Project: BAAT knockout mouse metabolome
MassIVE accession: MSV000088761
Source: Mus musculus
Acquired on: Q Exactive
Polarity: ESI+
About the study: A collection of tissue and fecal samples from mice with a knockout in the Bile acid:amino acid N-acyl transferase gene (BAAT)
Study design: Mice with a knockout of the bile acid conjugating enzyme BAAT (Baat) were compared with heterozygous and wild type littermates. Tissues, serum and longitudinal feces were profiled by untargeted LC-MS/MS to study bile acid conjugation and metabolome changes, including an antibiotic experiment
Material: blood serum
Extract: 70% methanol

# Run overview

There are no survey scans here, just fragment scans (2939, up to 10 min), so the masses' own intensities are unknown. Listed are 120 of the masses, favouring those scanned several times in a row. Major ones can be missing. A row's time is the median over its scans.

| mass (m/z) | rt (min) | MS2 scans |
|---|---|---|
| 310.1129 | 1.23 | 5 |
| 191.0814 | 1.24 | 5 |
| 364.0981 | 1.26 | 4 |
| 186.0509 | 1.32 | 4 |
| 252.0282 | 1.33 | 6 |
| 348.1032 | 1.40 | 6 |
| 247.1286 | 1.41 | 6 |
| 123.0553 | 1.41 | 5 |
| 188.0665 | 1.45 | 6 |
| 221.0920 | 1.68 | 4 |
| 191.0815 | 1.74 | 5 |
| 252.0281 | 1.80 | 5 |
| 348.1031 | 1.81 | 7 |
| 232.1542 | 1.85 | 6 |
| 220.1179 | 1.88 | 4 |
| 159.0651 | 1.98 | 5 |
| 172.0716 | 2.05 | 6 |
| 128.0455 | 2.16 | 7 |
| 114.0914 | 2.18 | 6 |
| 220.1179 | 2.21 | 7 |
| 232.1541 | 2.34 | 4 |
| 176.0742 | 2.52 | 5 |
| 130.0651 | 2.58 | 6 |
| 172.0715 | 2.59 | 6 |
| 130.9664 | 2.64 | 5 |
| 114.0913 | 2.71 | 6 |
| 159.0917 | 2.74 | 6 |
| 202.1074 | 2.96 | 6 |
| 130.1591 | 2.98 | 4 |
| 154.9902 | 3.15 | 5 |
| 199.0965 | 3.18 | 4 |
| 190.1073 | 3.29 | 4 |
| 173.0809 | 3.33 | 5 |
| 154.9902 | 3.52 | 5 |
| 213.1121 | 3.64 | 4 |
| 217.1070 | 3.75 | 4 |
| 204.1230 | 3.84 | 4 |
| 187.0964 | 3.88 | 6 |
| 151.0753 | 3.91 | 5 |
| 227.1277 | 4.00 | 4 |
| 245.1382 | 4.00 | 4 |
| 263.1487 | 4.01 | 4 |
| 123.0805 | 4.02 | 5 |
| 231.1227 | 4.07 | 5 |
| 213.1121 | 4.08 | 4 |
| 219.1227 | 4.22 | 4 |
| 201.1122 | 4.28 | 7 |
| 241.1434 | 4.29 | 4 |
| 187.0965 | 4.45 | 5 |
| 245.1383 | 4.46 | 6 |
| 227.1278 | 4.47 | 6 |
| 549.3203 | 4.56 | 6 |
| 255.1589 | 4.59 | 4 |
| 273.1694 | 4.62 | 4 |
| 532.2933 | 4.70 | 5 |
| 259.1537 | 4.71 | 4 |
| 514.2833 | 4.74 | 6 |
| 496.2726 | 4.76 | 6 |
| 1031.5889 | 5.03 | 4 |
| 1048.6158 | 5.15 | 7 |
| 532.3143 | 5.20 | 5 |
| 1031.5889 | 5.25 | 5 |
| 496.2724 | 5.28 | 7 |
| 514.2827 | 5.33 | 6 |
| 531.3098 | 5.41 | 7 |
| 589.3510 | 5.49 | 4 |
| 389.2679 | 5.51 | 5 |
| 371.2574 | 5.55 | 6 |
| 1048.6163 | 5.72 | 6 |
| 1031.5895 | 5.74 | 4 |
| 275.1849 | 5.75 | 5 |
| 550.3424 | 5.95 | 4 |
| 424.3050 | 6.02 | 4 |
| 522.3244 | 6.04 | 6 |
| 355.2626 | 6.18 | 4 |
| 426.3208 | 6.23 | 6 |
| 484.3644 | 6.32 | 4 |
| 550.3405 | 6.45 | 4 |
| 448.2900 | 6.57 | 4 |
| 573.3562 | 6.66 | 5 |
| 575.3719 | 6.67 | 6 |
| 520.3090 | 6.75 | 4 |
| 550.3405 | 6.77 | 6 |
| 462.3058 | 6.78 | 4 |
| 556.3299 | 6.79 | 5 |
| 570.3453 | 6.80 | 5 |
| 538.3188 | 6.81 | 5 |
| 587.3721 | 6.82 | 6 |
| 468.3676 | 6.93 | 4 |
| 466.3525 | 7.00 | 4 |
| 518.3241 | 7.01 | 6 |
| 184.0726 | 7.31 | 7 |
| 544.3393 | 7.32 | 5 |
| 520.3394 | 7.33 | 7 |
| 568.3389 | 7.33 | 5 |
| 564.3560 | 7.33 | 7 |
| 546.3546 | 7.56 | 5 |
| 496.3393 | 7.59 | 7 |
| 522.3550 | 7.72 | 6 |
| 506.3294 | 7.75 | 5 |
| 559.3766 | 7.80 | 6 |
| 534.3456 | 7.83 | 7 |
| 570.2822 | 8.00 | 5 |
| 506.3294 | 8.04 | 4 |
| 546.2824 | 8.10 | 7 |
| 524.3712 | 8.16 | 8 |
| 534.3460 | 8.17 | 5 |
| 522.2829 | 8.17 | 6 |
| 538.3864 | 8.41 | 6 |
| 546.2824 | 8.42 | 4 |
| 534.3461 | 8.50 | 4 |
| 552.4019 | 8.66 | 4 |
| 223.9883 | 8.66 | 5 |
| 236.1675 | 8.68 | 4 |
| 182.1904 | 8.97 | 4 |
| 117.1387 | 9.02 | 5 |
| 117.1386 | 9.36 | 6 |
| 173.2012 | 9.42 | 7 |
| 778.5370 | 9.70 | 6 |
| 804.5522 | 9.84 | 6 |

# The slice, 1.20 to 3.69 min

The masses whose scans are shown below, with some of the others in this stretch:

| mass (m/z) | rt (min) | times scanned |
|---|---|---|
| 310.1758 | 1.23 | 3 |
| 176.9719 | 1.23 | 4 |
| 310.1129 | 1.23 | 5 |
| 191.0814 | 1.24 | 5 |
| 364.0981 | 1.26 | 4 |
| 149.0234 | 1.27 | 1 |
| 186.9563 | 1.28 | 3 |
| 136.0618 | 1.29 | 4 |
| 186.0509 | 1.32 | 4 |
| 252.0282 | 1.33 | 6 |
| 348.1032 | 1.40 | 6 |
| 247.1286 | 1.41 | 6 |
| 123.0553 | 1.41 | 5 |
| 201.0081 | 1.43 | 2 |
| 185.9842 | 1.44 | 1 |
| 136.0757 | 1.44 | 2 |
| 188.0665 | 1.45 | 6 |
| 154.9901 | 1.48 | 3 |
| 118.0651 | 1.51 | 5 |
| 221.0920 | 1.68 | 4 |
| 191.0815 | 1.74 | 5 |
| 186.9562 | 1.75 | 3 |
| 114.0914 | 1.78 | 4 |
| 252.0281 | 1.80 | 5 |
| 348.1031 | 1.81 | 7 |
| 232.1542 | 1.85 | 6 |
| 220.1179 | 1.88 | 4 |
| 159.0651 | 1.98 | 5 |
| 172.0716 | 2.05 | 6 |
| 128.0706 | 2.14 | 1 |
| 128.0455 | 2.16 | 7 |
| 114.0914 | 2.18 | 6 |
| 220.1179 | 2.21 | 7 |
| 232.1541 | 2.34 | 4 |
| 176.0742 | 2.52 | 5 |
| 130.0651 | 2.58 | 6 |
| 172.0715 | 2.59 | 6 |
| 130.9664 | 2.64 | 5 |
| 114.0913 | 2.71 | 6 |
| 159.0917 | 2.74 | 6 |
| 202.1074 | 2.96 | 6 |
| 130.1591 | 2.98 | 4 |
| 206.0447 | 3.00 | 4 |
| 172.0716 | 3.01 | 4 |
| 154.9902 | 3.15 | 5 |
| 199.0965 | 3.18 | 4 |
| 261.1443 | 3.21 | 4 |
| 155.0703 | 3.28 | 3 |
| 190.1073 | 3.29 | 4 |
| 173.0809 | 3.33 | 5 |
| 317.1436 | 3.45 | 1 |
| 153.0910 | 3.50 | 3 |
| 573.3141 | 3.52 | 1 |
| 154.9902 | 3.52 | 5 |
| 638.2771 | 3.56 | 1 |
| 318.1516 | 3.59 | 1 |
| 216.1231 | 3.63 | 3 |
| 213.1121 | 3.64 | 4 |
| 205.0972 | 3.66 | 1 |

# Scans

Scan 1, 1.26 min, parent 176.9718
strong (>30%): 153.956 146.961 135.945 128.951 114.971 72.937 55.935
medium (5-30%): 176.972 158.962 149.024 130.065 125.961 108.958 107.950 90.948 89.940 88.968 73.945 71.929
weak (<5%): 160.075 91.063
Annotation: Reads as inorganic or metal-containing ion.

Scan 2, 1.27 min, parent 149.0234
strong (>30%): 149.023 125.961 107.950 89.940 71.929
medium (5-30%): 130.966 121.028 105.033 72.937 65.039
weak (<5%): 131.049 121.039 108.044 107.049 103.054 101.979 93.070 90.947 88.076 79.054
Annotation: Reads as inorganic or metal-containing ion.

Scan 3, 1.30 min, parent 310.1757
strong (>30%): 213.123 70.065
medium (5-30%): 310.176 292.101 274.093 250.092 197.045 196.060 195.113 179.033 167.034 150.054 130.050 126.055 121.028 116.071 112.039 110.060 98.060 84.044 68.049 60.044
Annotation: Likely Pro-Pro-Pro, O=C(O)C1CCCN1C(=O)C1CCCN1C(=O)C1CCCN1 or a close isomer (C15H23N3O4, [M+H]+).
Fragment ions: m/z 60.044 C2H6NO+ | m/z 68.049 C4H6N+ | m/z 70.065 C4H8N+ | m/z 84.044 C4H6NO+ | m/z 98.060 C5H8NO+ | m/z 110.060 C6H8NO+ | m/z 112.039 C5H6NO2+ | m/z 116.071 C5H10NO2+ | m/z 121.028 C7H5O2+ | m/z 126.055 C6H8NO2+ | m/z 130.050 C5H8NO3+ | m/z 150.054 C8H8NO2+ | m/z 167.034 C8H7O4+ | m/z 179.033 C9H7O4+ | m/z 195.113 C10H15N2O2+ | m/z 196.060 C9H10NO4+ | m/z 213.123 C10H17N2O3+ (C5H7NO lost) | m/z 310.176 C15H24N3O4+ precursor

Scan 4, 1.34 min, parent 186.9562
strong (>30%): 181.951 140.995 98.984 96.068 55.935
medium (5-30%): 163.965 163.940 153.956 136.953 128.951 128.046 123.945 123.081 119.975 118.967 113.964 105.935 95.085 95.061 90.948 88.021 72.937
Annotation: Reads as inorganic or metal-containing ion.

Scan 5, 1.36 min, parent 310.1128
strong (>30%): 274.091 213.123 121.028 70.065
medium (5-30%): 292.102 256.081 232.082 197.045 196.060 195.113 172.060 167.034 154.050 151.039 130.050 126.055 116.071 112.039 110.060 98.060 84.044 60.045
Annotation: Likely N-acetylneuraminate, CC(=O)NC1C(O)CC(O)(C(=O)O)OC1C(O)C(O)CO or a close isomer (C11H19NO9, [M+H]+). Class: Organooxygen compounds.
Chance of each structure for C11H19NO9 [M+H]+: N-acetylneuraminate, CC(=O)NC1C(O)CC(O)(C(=O)O)OC1C(O)C(O)CO, p=46% | Aceneuramic acid, CC(=O)NC(C(O)CC(=O)C(=O)O)C(O)C(O)C(O)CO, p=9% | CC(=O)NC(C(O)C(O)CO)C1OC(O)(C(=O)O)CC1O, p=5% | other, p=40%
Fragment ions: m/z 60.045 C2H6NO+ | m/z 70.065 C4H8N+ | m/z 84.044 C4H6NO+ | m/z 98.060 C5H8NO+ | m/z 110.060 C6H8NO+ | m/z 112.039 C5H6NO2+ | m/z 116.071 C5H10NO2+ | m/z 121.028 C7H5O2+ | m/z 126.055 C6H8NO2+ | m/z 130.050 C5H8NO3+ | m/z 151.039 C8H7O3+ | m/z 154.050 C7H8NO3+ | m/z 167.034 C8H7O4+ | m/z 172.060 C7H10NO4+ | m/z 196.060 C9H10NO4+ | m/z 197.045 C9H9O5+ | m/z 232.082 C9H14NO6+ (C2H6O3 lost) | m/z 256.081 C11H14NO6+ (3 H2O lost) | m/z 274.091 C11H16NO7+ (2 H2O lost) | m/z 292.102 C11H18NO8+ (H2O lost)

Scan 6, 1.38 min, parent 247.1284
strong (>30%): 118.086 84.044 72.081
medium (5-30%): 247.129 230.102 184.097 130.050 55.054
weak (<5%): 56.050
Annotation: [M+H]+ of C10H18N2O5, probably gamma-glutamylvaline, CC(C)C(NC(=O)CCC(N)C(=O)O)C(=O)O. Class: Carboxylic acids and derivatives.
Chance of each structure for C10H18N2O5 [M+H]+: gamma-glutamylvaline, CC(C)C(NC(=O)CCC(N)C(=O)O)C(=O)O, p=71% | 2-amino-5-[[(1S)-1-carboxybutyl]amino]-5-oxopentanoic acid, CCCC(NC(=O)CCC(N)C(=O)O)C(=O)O, p=4% | other, p=25%
Fragment ions: m/z 55.054 C4H7+ | m/z 72.081 C4H10N+ valine immonium | m/z 84.044 C4H6NO+ | m/z 118.086 C5H12NO2+ | m/z 130.050 C5H8NO3+ | m/z 184.097 C9H14NO3+ (CH5NO2 lost) | m/z 230.102 C10H16NO5+ (NH3 lost) | m/z 247.129 C10H19N2O5+ precursor

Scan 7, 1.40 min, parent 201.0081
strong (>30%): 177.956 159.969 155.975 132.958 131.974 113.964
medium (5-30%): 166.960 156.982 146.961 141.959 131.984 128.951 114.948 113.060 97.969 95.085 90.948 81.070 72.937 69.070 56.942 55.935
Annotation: Reads as inorganic or metal-containing ion.

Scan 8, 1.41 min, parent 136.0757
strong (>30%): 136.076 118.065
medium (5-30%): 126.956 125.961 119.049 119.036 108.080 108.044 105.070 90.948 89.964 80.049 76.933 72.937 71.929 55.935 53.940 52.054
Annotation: The ion is C8H10NO+.

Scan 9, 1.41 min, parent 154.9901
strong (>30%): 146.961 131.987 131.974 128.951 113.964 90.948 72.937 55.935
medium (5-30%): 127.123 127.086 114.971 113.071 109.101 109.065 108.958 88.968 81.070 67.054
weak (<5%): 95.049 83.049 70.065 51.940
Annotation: Reads as inorganic or metal-containing ion.

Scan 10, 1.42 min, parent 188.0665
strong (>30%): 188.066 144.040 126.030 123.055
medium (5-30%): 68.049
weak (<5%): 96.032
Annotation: The ion is C6H10N3O4+. Class: Azoles.
Fragment ions: m/z 68.049 C4H6N+ | m/z 126.030 C4H4N3O2+ (C2H6O2 lost) | m/z 144.040 C4H6N3O3+ (C2H4O lost) | m/z 188.066 C6H10N3O4+ precursor

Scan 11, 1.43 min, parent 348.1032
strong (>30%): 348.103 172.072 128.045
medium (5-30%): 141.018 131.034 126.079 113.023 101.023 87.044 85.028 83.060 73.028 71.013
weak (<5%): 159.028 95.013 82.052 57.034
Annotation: Likely Cc1ncc([N+](=O)[O-])n1CCOC1OC(C(=O)O)C(O)C(O)C1O or a close isomer (C12H17N3O9, [M+H]+).
Fragment ions: m/z 71.013 C3H3O2+ | m/z 73.028 C3H5O2+ | m/z 83.060 C4H7N2+ | m/z 85.028 C4H5O2+ | m/z 87.044 C4H7O2+ | m/z 95.013 C5H3O2+ | m/z 101.023 C4H5O3+ | m/z 113.023 C5H5O3+ | m/z 128.045 C4H6N3O2+ | m/z 131.034 C5H7O4+ | m/z 141.018 C6H5O4+ | m/z 172.072 C6H10N3O3+ | m/z 348.103 C12H18N3O9+ precursor

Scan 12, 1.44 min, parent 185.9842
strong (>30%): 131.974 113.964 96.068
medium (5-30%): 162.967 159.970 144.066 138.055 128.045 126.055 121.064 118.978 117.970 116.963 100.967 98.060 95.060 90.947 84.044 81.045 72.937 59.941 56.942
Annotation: Reads as inorganic or metal-containing ion.

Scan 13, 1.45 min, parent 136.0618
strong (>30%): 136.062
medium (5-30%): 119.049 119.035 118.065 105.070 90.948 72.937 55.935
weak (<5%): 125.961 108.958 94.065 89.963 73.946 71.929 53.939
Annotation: Ion formula probably C5H6N5+.

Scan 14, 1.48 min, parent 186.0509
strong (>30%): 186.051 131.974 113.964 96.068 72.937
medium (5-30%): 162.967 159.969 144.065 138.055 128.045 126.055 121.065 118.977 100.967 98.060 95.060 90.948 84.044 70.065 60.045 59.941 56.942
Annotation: The ion is C6H8N3O4+. Some main peaks are unassigned, so the spectrum may be mixed.

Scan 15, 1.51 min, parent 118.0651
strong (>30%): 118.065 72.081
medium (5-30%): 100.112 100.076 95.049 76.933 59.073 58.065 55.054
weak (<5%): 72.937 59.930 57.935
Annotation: Ion formula probably C8H8N+.

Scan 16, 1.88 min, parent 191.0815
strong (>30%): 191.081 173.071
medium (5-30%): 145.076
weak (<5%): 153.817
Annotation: [M+H]+ of C10H10N2O2; best candidate, uncertain: Procodazole, O=C(O)CCc1nc2ccccc2[nH]1.
Chance of each structure for C10H10N2O2 [M+H]+: Procodazole, O=C(O)CCc1nc2ccccc2[nH]1, p=66% | other, p=34%
Fragment ions: m/z 145.076 C9H9N2+ (CH2O2 lost) | m/z 173.071 C10H9N2O+ (H2O lost) | m/z 191.081 C10H11N2O2+ precursor

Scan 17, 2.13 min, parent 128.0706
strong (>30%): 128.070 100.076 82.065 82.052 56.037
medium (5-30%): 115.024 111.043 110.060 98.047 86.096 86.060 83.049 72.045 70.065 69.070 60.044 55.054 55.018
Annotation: The ion is C6H10NO2+.

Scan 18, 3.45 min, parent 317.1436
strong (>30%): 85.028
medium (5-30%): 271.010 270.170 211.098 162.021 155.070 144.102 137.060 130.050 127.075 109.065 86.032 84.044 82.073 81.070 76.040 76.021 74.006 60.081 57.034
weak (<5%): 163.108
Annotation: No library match. Formula: undetermined. Fragments with one fitting formula: 144.102 C7H14NO2+, 130.050 C5H8NO3+, 109.065 C7H9O+, 85.028 C4H5O2+, 84.044 C4H6NO+, 81.070 C6H9+, 76.040 C2H6NO2+, 60.081 C3H10N+, 57.034 C3H5O+. Possible markers: 85.028 (the acylcarnitine marker), 84.044 (glutamate or glutamine fragment).

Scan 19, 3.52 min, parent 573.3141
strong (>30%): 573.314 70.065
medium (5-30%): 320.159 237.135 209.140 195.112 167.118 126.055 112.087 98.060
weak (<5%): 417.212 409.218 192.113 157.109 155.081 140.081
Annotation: Tentatively NC(N)=NCCCC(N)C(=O)N1CCCC1C(=O)N1CCCC1C(=O)NCC(=O)NC(Cc1ccccc1)C(=O)O or a related isomer (C27H40N8O6, [M+H]+). Class: Polypeptides.
Fragment ions: m/z 70.065 C4H8N+ | m/z 98.060 C5H8NO+ | m/z 112.087 C5H10N3+ | m/z 126.055 C6H8NO2+ | m/z 155.081 C7H11N2O2+ | m/z 157.109 C6H13N4O+ | m/z 167.118 C9H15N2O+ | m/z 192.113 C10H14N3O+ | m/z 195.112 C10H15N2O2+ | m/z 209.140 C10H17N4O+ | m/z 237.135 C11H17N4O2+ | m/z 320.159 C16H22N3O4+ | m/z 417.212 C21H29N4O5+ | m/z 573.314 C27H41N8O6+ precursor

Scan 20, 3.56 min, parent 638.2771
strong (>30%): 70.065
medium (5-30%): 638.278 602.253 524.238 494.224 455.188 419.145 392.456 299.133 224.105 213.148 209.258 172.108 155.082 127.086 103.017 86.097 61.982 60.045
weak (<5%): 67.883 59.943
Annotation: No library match. Formula: undetermined. Fragments with one fitting formula: 172.108 C7H14N3O2+, 155.082 C7H11N2O2+, 127.086 C6H11N2O+, 86.097 C5H12N+, 70.065 C4H8N+, 60.045 C2H6NO+. Possible markers: 70.065 (proline immonium).

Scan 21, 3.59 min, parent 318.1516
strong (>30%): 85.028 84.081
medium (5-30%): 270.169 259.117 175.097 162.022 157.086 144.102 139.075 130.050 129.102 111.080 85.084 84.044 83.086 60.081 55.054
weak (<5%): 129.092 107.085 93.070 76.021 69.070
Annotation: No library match. Tentative formulas, best first: C18H24NO2S+, score 0.13. Fragments with one fitting formula: 144.102 C7H14NO2+, 129.102 C6H13N2O+, 111.080 C7H11O+, 85.028 C4H5O2+, 84.081 C5H10N+, 84.044 C4H6NO+, 83.086 C6H11+, 60.081 C3H10N+, 55.054 C4H7+. Possible markers: 85.028 (the acylcarnitine marker), 84.081 (lysine or pipecolate immonium).

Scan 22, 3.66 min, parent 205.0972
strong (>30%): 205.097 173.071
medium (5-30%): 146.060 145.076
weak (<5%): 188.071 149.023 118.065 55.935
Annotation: Ion formula probably C11H13N2O2+.
Fragment ions: m/z 118.065 C8H8N+ (C3H5NO2 lost) | m/z 145.076 C9H9N2+ (C2H4O2 lost) | m/z 146.060 C9H8NO+ (C2H5NO lost) | m/z 173.071 C10H9N2O+ (CH4O lost) | m/z 188.071 C11H10NO2+ (NH3 lost) | m/z 205.097 C11H13N2O2+ precursor

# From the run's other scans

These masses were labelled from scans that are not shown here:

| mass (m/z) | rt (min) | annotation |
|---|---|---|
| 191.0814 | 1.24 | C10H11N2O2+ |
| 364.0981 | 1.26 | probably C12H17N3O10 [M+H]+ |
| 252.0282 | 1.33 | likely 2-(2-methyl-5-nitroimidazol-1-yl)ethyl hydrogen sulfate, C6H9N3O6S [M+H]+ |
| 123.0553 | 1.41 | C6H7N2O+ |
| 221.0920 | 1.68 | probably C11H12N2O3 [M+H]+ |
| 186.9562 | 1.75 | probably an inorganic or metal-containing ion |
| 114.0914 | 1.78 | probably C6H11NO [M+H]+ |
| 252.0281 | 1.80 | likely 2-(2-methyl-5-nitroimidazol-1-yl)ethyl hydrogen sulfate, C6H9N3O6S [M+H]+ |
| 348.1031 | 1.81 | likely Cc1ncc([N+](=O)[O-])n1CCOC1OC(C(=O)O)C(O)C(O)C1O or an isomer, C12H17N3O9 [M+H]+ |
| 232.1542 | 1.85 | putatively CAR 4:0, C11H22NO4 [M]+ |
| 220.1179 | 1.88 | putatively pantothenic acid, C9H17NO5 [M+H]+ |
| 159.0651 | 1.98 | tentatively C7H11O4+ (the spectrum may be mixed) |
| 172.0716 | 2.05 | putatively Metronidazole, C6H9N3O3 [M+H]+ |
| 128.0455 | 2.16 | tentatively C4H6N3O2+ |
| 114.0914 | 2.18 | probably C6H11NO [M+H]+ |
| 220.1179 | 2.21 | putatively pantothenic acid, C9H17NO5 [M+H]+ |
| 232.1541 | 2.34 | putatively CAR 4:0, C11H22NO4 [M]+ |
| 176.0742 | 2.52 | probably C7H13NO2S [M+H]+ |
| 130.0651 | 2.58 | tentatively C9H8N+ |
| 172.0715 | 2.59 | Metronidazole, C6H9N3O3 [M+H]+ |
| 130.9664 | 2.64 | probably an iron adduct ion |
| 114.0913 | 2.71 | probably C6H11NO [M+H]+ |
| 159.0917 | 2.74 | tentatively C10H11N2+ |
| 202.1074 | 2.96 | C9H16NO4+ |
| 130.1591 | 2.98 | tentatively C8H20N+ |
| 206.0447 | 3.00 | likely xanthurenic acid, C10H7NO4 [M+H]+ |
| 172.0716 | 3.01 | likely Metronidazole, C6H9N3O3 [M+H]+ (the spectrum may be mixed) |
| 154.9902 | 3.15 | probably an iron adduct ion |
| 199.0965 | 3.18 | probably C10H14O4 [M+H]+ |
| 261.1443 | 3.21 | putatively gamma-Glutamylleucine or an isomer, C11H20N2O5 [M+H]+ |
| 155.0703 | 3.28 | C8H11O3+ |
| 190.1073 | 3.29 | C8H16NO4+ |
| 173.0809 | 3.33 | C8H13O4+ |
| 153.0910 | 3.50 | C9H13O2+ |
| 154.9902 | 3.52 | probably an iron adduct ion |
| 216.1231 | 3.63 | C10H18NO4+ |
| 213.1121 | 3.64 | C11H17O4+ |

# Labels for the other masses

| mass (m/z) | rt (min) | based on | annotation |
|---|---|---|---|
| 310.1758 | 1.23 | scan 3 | likely Pro-Pro-Pro or an isomer, C15H23N3O4 [M+H]+ |
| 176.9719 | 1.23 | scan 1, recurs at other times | probably an inorganic or metal-containing ion (perhaps background, or a peak's tail) |
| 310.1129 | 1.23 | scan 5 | likely N-acetylneuraminate or an isomer, C11H19NO9 [M+H]+ |
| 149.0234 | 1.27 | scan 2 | probably an inorganic or metal-containing ion |
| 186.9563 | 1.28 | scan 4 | probably an inorganic or metal-containing ion |
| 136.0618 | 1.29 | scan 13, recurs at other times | tentatively C5H6N5+ (perhaps background, or a peak's tail) |
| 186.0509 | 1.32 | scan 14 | probably C6H8N3O4+ (the spectrum may be mixed) |
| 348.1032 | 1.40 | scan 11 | likely Cc1ncc([N+](=O)[O-])n1CCOC1OC(C(=O)O)C(O)C(O)C1O or an isomer, C12H17N3O9 [M+H]+ |
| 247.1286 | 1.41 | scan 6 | likely gamma-glutamylvaline, C10H18N2O5 [M+H]+ |
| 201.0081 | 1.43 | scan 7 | probably an inorganic or metal-containing ion |
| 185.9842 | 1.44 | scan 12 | probably an inorganic or metal-containing ion |
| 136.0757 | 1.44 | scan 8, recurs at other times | probably C8H10NO+ (perhaps background, or a peak's tail) |
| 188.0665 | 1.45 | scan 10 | C6H10N3O4+ |
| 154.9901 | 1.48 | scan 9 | probably an inorganic or metal-containing ion |
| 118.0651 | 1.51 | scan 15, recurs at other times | tentatively C8H8N+ (perhaps background, or a peak's tail) |
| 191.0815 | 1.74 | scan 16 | tentatively Procodazole, C10H10N2O2 [M+H]+ |
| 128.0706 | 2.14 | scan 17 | probably C6H10NO2+ |
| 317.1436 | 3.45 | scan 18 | no label |
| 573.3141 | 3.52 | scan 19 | tentatively NC(N)=NCCCC(N)C(=O)N1CCCC1C(=O)N1CCCC1C(=O)NCC(=O)NC(Cc1ccccc1)C(=O)O or an isomer, C27H40N8O6 [M+H]+ |
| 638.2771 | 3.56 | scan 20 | no label |
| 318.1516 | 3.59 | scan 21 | no label |
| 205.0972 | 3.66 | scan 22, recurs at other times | tentatively C11H13N2O2+ (perhaps background, or a peak's tail) |